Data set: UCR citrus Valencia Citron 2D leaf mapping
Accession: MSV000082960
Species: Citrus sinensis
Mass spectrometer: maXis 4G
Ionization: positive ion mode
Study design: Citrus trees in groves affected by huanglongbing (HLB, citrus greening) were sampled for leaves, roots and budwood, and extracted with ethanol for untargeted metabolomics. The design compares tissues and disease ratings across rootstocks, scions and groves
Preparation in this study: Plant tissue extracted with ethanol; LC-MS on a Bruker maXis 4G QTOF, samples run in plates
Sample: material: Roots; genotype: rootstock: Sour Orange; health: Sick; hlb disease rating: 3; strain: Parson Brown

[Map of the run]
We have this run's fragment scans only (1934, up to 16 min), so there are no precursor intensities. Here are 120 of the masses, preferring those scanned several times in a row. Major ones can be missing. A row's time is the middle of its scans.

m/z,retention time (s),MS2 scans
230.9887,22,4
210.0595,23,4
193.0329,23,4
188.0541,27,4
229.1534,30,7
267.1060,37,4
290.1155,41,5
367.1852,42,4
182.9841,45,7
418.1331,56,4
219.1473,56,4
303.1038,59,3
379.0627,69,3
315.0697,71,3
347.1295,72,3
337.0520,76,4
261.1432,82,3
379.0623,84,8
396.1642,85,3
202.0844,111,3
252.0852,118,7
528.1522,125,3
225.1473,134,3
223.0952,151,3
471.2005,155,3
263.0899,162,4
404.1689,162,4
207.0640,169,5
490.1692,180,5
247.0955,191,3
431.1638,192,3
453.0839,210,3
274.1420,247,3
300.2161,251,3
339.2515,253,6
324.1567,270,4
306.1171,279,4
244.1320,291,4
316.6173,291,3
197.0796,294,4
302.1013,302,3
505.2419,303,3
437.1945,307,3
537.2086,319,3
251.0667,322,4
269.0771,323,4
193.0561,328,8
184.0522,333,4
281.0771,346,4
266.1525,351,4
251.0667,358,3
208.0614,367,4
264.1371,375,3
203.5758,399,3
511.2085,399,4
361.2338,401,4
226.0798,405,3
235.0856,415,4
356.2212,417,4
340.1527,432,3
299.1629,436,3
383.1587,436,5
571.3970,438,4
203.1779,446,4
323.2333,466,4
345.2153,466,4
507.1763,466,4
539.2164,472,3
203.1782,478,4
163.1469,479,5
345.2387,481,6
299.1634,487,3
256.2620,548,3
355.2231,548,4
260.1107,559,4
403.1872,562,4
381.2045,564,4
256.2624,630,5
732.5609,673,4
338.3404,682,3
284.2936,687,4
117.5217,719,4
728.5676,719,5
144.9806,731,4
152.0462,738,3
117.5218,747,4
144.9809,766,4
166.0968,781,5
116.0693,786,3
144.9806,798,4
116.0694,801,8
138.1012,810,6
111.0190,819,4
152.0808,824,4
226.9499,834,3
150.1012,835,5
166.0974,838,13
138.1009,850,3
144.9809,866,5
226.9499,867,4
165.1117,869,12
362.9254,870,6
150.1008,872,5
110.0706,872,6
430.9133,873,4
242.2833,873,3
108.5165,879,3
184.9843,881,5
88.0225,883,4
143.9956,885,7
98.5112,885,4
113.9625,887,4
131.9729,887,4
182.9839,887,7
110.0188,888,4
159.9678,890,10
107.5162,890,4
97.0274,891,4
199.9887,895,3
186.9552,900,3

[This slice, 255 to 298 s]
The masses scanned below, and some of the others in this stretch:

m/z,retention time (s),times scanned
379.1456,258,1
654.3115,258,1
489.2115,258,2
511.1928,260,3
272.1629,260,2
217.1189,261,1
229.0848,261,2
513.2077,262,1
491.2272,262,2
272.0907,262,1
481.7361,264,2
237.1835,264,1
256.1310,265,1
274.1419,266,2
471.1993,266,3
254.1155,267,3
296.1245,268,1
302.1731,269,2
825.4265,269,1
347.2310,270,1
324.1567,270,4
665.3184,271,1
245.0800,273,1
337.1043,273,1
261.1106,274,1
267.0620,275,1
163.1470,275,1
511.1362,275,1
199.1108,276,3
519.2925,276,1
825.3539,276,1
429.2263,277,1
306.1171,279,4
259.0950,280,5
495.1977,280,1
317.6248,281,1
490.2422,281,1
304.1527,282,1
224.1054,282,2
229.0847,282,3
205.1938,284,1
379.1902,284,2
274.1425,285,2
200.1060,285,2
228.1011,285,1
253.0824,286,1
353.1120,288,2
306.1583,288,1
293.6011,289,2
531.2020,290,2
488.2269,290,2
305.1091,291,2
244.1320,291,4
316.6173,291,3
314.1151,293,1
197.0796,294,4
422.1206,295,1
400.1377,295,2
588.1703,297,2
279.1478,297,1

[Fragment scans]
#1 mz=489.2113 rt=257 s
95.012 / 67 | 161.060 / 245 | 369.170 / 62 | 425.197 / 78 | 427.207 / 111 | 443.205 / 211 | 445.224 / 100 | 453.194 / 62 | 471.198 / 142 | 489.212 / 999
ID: C26H33O9+; most likely C26H32O9 as [M+H]+. No structure assigned.
Peak assignments:
95.012 = C5H3O2+
161.060 = C10H9O2+
369.170 = C22H25O5+
427.207 = C25H31O6+
443.205 = C25H31O7+
471.198 = C26H31O8+
489.212 = precursor

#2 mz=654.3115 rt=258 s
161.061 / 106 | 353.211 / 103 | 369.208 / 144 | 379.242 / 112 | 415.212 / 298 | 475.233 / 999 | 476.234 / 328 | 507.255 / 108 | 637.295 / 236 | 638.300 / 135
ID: Tentative composition C38H44N3O7+. A better scan would help confirm this.
Peak assignments:
353.211 = C23H29O3+
369.208 = C26H27NO+•
475.233 = C32H31N2O2+

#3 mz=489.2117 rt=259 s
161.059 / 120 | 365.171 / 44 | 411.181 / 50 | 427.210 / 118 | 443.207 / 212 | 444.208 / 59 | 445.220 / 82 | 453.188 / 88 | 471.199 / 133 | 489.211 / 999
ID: C26H33O9+; most likely C26H32O9 as [M+H]+. No structure assigned.
Peak assignments:
161.059 = C10H9O2+
365.171 = C23H25O4+
427.210 = C25H31O6+
443.207 = C25H31O7+
445.220 = C25H33O7+
453.188 = C26H29O7+
471.199 = C26H31O8+
489.211 = precursor

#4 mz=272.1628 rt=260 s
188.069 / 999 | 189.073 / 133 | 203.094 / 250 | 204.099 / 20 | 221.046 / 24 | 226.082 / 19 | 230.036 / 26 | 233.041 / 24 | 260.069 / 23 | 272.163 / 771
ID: C17H22NO2+; most likely C17H21NO2 as [M+H]+. No structure assigned.
Peak assignments:
188.069 = C11H10NO2+
203.094 = C12H13NO2+•
272.163 = precursor
Ranked candidates for C17H21NO2 [M+H]+:
COc1cccc2c(=O)cc(CCC=C(C)C)n(C)c12 (in silico) (0.19)
other (0.81)

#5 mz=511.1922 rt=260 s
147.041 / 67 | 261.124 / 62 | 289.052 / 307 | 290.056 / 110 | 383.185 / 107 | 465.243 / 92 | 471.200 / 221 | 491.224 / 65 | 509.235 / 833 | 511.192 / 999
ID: Elutes with scan 1, and the two masses fit one molecule, C26H32O9, as [M+H]+ there and [M+Na]+ here. That would make the ion C26H32NaO9+.

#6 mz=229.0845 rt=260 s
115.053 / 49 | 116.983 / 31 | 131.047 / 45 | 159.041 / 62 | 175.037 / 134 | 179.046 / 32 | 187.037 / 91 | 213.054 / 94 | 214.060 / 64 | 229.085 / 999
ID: The ion is C14H13O3+.

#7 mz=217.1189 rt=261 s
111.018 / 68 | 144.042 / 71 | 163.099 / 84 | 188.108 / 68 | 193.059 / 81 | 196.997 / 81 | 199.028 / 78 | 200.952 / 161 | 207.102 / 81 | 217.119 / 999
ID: The ion is C12H18NaO2+. This ion alone may not settle the call.

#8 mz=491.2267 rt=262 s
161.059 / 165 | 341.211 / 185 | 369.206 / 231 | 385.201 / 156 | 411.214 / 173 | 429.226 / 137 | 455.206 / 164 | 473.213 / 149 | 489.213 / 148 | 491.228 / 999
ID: Tentative composition C26H35O9+.
Peak assignments:
161.059 = C10H9O2+
341.211 = C22H29O3+
369.206 = C23H29O4+
385.201 = C23H29O5+
411.214 = C25H31O5+
429.226 = C25H33O6+
455.206 = C26H31O7+
473.213 = C26H33O8+
491.228 = precursor

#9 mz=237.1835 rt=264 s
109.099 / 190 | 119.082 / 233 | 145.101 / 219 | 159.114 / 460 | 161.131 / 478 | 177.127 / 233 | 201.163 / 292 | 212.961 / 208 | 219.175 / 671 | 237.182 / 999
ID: The ion is C15H25O2+.

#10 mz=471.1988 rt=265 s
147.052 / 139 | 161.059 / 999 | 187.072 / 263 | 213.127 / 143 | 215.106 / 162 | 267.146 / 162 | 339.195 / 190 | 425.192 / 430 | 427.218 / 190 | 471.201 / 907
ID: Tentatively Limonin, CC1(C)OC2CC(=O)OCC23C1CC(=O)C1(C)C3CCC2(C)C(c3ccoc3)OC(=O)C3OC321 (C26H30O8, [M+H]+). A better scan would help confirm this.
Peak assignments:
161.059 = C10H9O2+
213.127 = C15H17O+
215.106 = C14H15O2+
339.195 = C22H27O3+
425.192 = C25H29O6+
471.201 = precursor
Ranked candidates for C26H30O8 [M+H]+:
Limonin, CC1(C)OC2CC(=O)OCC23C1CC(=O)C1(C)C3CCC2(C)C(c3ccoc3)OC(=O)C3OC321 (0.53)
CC1(C)OC2CC(=O)OCC23C1CC(=O)C1(C)C3CCC2(C)C(c3ccco3)OC(=O)C3OC321 (0.09)
CC1(C)OC(=O)C=CC2(C)C1CC(O)C1(C)C2C(=O)CC2(C)C(c3ccoc3)OC(=O)C3OC321 (0.04)
CC1(O)CC2CC(=O)OCC23C1CC(=O)C1(C)C3CCC2(C)C(c3ccoc3)OC(=O)C3OC321 (0.04)
CC1(C)OC2CC(=O)OCC23C1C(=O)CC1(C)C3CCC2(C)C(c3ccoc3)OC(=O)C3OC321 (0.04)
other (0.26)

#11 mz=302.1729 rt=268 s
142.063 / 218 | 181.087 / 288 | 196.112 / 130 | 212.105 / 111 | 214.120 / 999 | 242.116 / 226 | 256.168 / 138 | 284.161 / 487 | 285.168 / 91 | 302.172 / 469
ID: The ion is C18H24NO3+.
Peak assignments:
181.087 = C13H11N+•
196.112 = C14H14N+
212.105 = C14H14NO+
214.120 = C14H16NO+
242.116 = C15H16NO2+
256.168 = C17H22NO+
284.161 = C18H22NO2+
302.172 = precursor

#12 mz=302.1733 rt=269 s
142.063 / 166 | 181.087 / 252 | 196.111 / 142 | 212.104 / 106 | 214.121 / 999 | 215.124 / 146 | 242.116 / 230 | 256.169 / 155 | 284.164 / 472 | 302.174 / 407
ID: The ion is C18H24NO3+. Likely class: Indoles and derivatives.
Peak assignments:
142.063 = C10H8N+
181.087 = C13H11N+•
196.111 = C14H14N+
214.121 = C14H16NO+
242.116 = C15H16NO2+
256.169 = C17H22NO+
284.164 = C18H22NO2+
302.174 = precursor

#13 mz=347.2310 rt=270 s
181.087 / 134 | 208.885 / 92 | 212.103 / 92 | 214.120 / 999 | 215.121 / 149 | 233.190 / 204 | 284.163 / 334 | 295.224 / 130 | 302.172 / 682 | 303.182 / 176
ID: Tentative composition C20H31N2O3+.
Peak assignments:
181.087 = C13H11N+•
214.120 = C14H16NO+
233.190 = C16H25O+
284.163 = C18H22NO2+
302.172 = C18H24NO3+
303.182 = C18H25NO3+•

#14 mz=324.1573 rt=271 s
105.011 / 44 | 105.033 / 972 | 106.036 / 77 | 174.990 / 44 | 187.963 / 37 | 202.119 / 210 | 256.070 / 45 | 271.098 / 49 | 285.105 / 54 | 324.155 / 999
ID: Tentative composition C20H22NO3+.
Peak assignments:
105.033 = C7H5O+
324.155 = precursor

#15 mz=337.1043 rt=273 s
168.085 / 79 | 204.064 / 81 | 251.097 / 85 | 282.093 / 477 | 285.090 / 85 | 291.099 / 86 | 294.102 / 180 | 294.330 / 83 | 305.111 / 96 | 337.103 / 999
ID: Tentative composition C18H18NaO5+. This ion alone may not settle the call.

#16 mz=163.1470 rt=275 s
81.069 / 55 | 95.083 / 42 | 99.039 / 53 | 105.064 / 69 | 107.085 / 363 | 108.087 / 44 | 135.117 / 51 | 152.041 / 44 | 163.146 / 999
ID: The ion is C12H19+. A better scan would help confirm this.
Peak assignments:
81.069 = C6H9+
107.085 = C8H11+
163.146 = precursor
Ranked candidates for C12H20O [M+H-H2O]+:
2-ethenyl-1,3,3-trimethylbicyclo[2.2.1]heptan-2-ol, C=CC1(O)C2(C)CCC(C2)C1(C)C (0.11)
3,5-dimethyladamantan-1-ol, CC12CC3CC(C)(C1)CC(O)(C3)C2 (0.06)
1,3-dimethyladamantan-2-ol, CC12CC3CC(C1)CC(C)(C3)C2O (0.03)
other (0.80)

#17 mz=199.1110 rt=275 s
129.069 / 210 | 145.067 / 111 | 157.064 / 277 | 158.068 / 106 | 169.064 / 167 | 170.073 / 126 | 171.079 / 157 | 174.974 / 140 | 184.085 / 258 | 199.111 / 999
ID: The ion is C14H15O+. A better scan would help confirm this.

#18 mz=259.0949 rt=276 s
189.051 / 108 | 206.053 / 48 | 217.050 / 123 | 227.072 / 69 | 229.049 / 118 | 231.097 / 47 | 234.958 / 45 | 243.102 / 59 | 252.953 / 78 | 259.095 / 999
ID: C15H15O4+; most likely C15H14O4 as [M+H]+. No structure assigned.

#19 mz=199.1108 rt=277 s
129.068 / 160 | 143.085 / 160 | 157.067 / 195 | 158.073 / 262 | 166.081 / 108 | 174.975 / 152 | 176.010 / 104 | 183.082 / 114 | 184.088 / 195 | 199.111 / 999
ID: Tentative composition C14H15O+.

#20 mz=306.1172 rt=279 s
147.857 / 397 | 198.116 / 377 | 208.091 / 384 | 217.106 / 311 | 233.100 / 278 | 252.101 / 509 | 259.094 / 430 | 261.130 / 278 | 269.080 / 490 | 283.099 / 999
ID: Not annotated.

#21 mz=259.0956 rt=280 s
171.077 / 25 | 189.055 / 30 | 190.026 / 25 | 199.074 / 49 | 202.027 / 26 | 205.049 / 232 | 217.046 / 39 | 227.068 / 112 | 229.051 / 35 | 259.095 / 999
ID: C15H15O4+; most likely C15H14O4 as [M+H]+. No structure assigned.
Peak assignments:
190.026 = C10H6O4+•
199.074 = C13H11O2+
205.049 = C11H9O4+
227.068 = C14H11O3+
259.095 = precursor
Ranked candidates for C15H14O4 [M+H]+:
Xanthoxyletin, COc1c2c(cc3oc(=O)ccc13)OC(C)(C)C=C2 (0.24)
5-Methoxyseselin, COc1cc2c(c3oc(=O)ccc13)C=CC(C)(C)O2 (0.07)
other (0.69)

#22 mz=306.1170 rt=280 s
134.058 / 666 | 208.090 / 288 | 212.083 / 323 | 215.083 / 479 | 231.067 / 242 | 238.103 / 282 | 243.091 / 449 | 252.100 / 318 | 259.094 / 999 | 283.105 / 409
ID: Unknown.

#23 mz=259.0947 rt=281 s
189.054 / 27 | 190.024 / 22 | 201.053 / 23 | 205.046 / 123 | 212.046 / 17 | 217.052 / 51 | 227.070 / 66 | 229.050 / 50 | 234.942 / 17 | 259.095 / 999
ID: C15H15O4+; most likely C15H14O4 as [M+H]+. No structure assigned.
Peak assignments:
189.054 = C11H9O3+
190.024 = C10H6O4+•
201.053 = C12H9O3+
212.046 = C13H8O3+•
227.070 = C14H11O3+
229.050 = C13H9O4+
259.095 = precursor

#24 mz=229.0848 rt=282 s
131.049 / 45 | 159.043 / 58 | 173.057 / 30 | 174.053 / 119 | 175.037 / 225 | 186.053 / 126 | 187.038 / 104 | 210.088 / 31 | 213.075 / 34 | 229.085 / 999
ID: C14H13O3+; most likely C14H12O3 as [M+H]+. No structure assigned.
Peak assignments:
131.049 = C9H7O+
159.043 = C10H7O2+
175.037 = C10H7O3+
187.038 = C11H7O3+
229.085 = precursor

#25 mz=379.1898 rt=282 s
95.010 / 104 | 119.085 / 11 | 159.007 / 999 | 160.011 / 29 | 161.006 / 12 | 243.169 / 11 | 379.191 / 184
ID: Ranked ion formulas (unconfirmed): C19H32NaO4S+, score 0.20.

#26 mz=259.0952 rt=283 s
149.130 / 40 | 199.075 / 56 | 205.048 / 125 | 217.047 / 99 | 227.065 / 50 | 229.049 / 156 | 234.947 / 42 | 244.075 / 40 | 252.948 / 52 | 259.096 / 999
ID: C15H15O4+; most likely C15H14O4 as [M+H]+. No structure assigned.

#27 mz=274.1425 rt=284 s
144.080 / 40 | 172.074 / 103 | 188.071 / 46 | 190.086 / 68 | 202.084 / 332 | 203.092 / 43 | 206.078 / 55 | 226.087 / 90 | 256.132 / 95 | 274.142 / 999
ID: C16H20NO3+; most likely C16H19NO3 as [M+H]+. No structure assigned.
Peak assignments:
144.080 = C10H10N+
172.074 = C11H10NO+
190.086 = C11H12NO2+
202.084 = C12H12NO2+
203.092 = C12H13NO2+•
206.078 = C11H12NO3+
256.132 = C16H18NO2+
274.142 = precursor
Ranked candidates:
Orijanone, COc1c(CC(=O)C(C)C)c(=O)n(C)c2ccccc12 as [M+H]+ (0.19)
COc1c(CC2OC2(C)C)c(=O)n(C)c2ccccc12 as [M+H]+ (0.13)
Edulinine, COc1c(CC(O)C(C)(C)O)c(=O)n(C)c2ccccc12 as [M+H-H2O]+ (0.10)
Lunacrine, COc1cccc2c(=O)c3c(n(C)c12)OC(C(C)C)C3 as [M+H]+ (0.05)
other (0.53)

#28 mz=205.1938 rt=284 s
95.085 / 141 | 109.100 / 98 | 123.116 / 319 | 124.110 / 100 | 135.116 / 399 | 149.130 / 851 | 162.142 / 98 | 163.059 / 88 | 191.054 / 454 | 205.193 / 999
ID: The ion is C15H25+.

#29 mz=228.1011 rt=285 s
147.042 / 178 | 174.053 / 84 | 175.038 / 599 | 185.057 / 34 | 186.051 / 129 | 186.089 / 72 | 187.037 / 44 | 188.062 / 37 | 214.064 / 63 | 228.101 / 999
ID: C14H14NO2+; most likely C14H13NO2 as [M+H]+. No structure assigned.

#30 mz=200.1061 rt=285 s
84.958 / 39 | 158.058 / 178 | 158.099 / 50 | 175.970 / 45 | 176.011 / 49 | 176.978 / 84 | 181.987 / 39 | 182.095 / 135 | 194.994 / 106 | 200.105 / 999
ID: The ion is C13H14NO+.

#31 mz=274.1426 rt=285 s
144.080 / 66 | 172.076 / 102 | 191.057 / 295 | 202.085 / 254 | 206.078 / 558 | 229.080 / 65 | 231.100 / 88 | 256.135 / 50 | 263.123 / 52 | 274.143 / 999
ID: C16H20NO3+; most likely C16H19NO3 as [M+H]+. No structure assigned.
Peak assignments:
144.080 = C10H10N+
191.057 = C10H9NO3+•
202.085 = C12H12NO2+
206.078 = C11H12NO3+
231.100 = C14H15O3+
274.143 = precursor

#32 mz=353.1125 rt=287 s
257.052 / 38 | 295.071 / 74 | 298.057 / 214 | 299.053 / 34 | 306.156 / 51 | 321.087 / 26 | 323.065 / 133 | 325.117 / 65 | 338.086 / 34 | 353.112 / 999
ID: Tentative composition C19H17N2O5+.
Peak assignments:
295.071 = C16H11N2O4+
298.057 = C15H10N2O5+•
321.087 = C18H13N2O4+
323.065 = C17H11N2O5+
325.117 = C18H17N2O4+
338.086 = C18H14N2O5+•
353.112 = precursor

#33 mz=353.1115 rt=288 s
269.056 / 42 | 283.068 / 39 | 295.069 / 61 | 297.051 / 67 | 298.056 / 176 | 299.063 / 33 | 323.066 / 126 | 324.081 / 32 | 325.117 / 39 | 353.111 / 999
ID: Ranked ion formulas (unconfirmed): C19H17N2O5+, score 0.41. Mass differences fit CO to 325.117.

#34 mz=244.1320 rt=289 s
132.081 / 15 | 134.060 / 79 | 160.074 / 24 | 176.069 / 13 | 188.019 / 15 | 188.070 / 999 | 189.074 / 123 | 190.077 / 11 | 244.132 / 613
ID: C15H18NO2+; most likely C15H17NO2 as [M+H]+. No structure assigned. Likely class: Quinolines and derivatives.
Peak assignments:
134.060 = C8H8NO+
188.070 = C11H10NO2+
244.132 = precursor
Ranked candidates for C15H17NO2 [M+H]+:
Cn1c(=O)c2c(c3ccccc31)OC(C)(C)CC2 (0.20)
other (0.80)

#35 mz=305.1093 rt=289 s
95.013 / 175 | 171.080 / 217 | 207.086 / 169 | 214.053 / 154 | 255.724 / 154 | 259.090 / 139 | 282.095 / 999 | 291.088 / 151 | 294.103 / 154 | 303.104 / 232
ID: Fragments with one fitting formula: 95.013 C5H3O2+.

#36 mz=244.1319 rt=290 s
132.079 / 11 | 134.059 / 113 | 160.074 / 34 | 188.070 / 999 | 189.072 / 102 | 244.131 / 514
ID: C15H18NO2+; most likely C15H17NO2 as [M+H]+. No structure assigned.
Peak assignments:
134.059 = C8H8NO+
188.070 = C11H10NO2+
244.131 = precursor
Ranked candidates for C15H17NO2 [M+H]+:
Cn1c(=O)c2c(c3ccccc31)OC(C)(C)CC2 (0.20)
other (0.80)

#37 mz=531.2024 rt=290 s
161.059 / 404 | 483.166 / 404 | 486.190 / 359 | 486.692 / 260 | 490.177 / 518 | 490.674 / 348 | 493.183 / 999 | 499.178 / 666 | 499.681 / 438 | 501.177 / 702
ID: Mass differences fit CH4O to 499.178.

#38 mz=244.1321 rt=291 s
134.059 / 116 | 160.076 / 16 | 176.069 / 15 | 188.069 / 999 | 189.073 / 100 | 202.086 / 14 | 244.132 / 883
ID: C15H18NO2+; most likely C15H17NO2 as [M+H]+. No structure assigned.
Peak assignments:
134.059 = C8H8NO+
188.069 = C11H10NO2+
244.132 = precursor
Ranked candidates for C15H17NO2 [M+H]+:
Cn1c(=O)c2c(c3ccccc31)OC(C)(C)CC2 (0.20)
other (0.80)

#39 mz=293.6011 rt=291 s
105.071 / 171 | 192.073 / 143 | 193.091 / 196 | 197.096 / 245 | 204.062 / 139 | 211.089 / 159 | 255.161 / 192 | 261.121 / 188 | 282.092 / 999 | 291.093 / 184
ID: No annotation.

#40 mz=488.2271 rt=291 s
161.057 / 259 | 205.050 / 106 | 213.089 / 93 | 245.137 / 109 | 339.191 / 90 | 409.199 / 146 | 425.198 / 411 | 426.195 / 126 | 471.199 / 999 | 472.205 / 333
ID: Tentative composition C26H34NO8+.
Peak assignments:
213.089 = C14H13O2+
245.137 = C12H21O5+
339.191 = C22H27O3+
409.199 = C25H29O5+
425.198 = C21H31NO8+•
471.199 = C26H31O8+

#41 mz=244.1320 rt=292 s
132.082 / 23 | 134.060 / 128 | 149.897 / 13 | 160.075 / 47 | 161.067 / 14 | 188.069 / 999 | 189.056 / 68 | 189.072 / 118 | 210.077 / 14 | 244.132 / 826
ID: C15H18NO2+; most likely C15H17NO2 as [M+H]+. No structure assigned. A better scan would help confirm this.
Peak assignments:
134.060 = C8H8NO+
160.075 = C10H10NO+
188.069 = C11H10NO2+
244.132 = precursor

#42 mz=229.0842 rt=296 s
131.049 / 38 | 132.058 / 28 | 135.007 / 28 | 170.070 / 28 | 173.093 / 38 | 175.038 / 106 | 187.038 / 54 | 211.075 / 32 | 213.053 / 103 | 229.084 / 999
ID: The ion is C14H13O3+.
Peak assignments:
131.049 = C9H7O+
170.070 = C12H10O+•
175.038 = C10H7O3+
187.038 = C11H7O3+
211.075 = C14H11O2+
213.053 = C13H9O3+
229.084 = precursor
Ranked candidates:
Marmesin, CC(C)(O)C1Cc2cc3ccc(=O)oc3cc2O1 as [M+H-H2O]+ (0.10)
Seselin, CC1(C)C=Cc2c(ccc3ccc(=O)oc23)O1 as [M+H]+ (0.08)
other (0.82)

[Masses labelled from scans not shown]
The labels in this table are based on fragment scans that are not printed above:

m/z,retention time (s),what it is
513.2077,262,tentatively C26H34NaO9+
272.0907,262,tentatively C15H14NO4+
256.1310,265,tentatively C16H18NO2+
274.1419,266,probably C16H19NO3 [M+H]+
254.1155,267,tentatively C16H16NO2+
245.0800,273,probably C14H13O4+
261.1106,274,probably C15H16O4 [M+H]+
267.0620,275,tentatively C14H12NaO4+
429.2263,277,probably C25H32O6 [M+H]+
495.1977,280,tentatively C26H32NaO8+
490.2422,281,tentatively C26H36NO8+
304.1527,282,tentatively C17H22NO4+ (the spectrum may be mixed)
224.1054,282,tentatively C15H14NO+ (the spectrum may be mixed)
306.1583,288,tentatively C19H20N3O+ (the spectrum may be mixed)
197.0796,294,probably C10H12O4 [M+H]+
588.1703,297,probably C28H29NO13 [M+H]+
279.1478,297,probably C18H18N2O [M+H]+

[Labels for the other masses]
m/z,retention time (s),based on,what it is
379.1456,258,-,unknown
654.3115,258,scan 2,tentatively C38H44N3O7+
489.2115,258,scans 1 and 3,probably C26H32O9 [M+H]+
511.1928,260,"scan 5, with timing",probably [M+Na]+ of the molecule that gives 489.2115 (C26H32O9)
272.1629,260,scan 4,probably C17H21NO2 [M+H]+
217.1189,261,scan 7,probably C12H18NaO2+
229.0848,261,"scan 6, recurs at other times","probably C14H13O3+ (perhaps background, or a peak's tail)"
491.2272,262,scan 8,tentatively C26H35O9+
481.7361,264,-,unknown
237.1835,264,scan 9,probably C15H25O2+
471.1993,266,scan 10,"tentatively Limonin, C26H30O8 [M+H]+"
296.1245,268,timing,probably [M+Na]+ of the molecule that gives 274.1419 (C16H19NO3)
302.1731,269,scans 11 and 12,C18H24NO3+
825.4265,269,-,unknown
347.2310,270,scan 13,tentatively C20H31N2O3+
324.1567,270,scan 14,tentatively C20H22NO3+
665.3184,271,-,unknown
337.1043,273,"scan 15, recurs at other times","tentatively C18H18NaO5+ (perhaps background, or a peak's tail)"
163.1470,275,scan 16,probably C12H19+
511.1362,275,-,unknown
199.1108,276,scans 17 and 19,probably C14H15O+
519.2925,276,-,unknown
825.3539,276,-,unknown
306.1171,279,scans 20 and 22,unknown
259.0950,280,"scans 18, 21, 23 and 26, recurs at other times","probably C15H14O4 [M+H]+ (perhaps background, or a peak's tail)"
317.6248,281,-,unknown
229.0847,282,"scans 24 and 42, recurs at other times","probably C14H12O3 [M+H]+ (perhaps background, or a peak's tail)"
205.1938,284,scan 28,probably C15H25+
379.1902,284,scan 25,unknown
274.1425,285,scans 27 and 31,probably C16H19NO3 [M+H]+
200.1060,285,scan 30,probably C13H14NO+
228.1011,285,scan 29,probably C14H13NO2 [M+H]+
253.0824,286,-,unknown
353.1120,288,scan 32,tentatively C19H17N2O5+
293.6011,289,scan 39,unknown
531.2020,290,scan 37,unknown
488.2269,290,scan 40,tentatively C26H34NO8+
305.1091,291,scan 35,unknown
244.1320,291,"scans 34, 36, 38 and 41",probably C15H17NO2 [M+H]+
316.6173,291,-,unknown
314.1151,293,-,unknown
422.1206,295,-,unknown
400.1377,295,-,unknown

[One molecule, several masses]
- At 258 s, 2 masses probably come from one molecule, C26H32O9: 489.2115 [M+H]+ and 511.1928 [M+Na]+.
- At 266 s, 2 masses probably come from one molecule, C16H19NO3: 274.1419 [M+H]+ and 296.1245 [M+Na]+.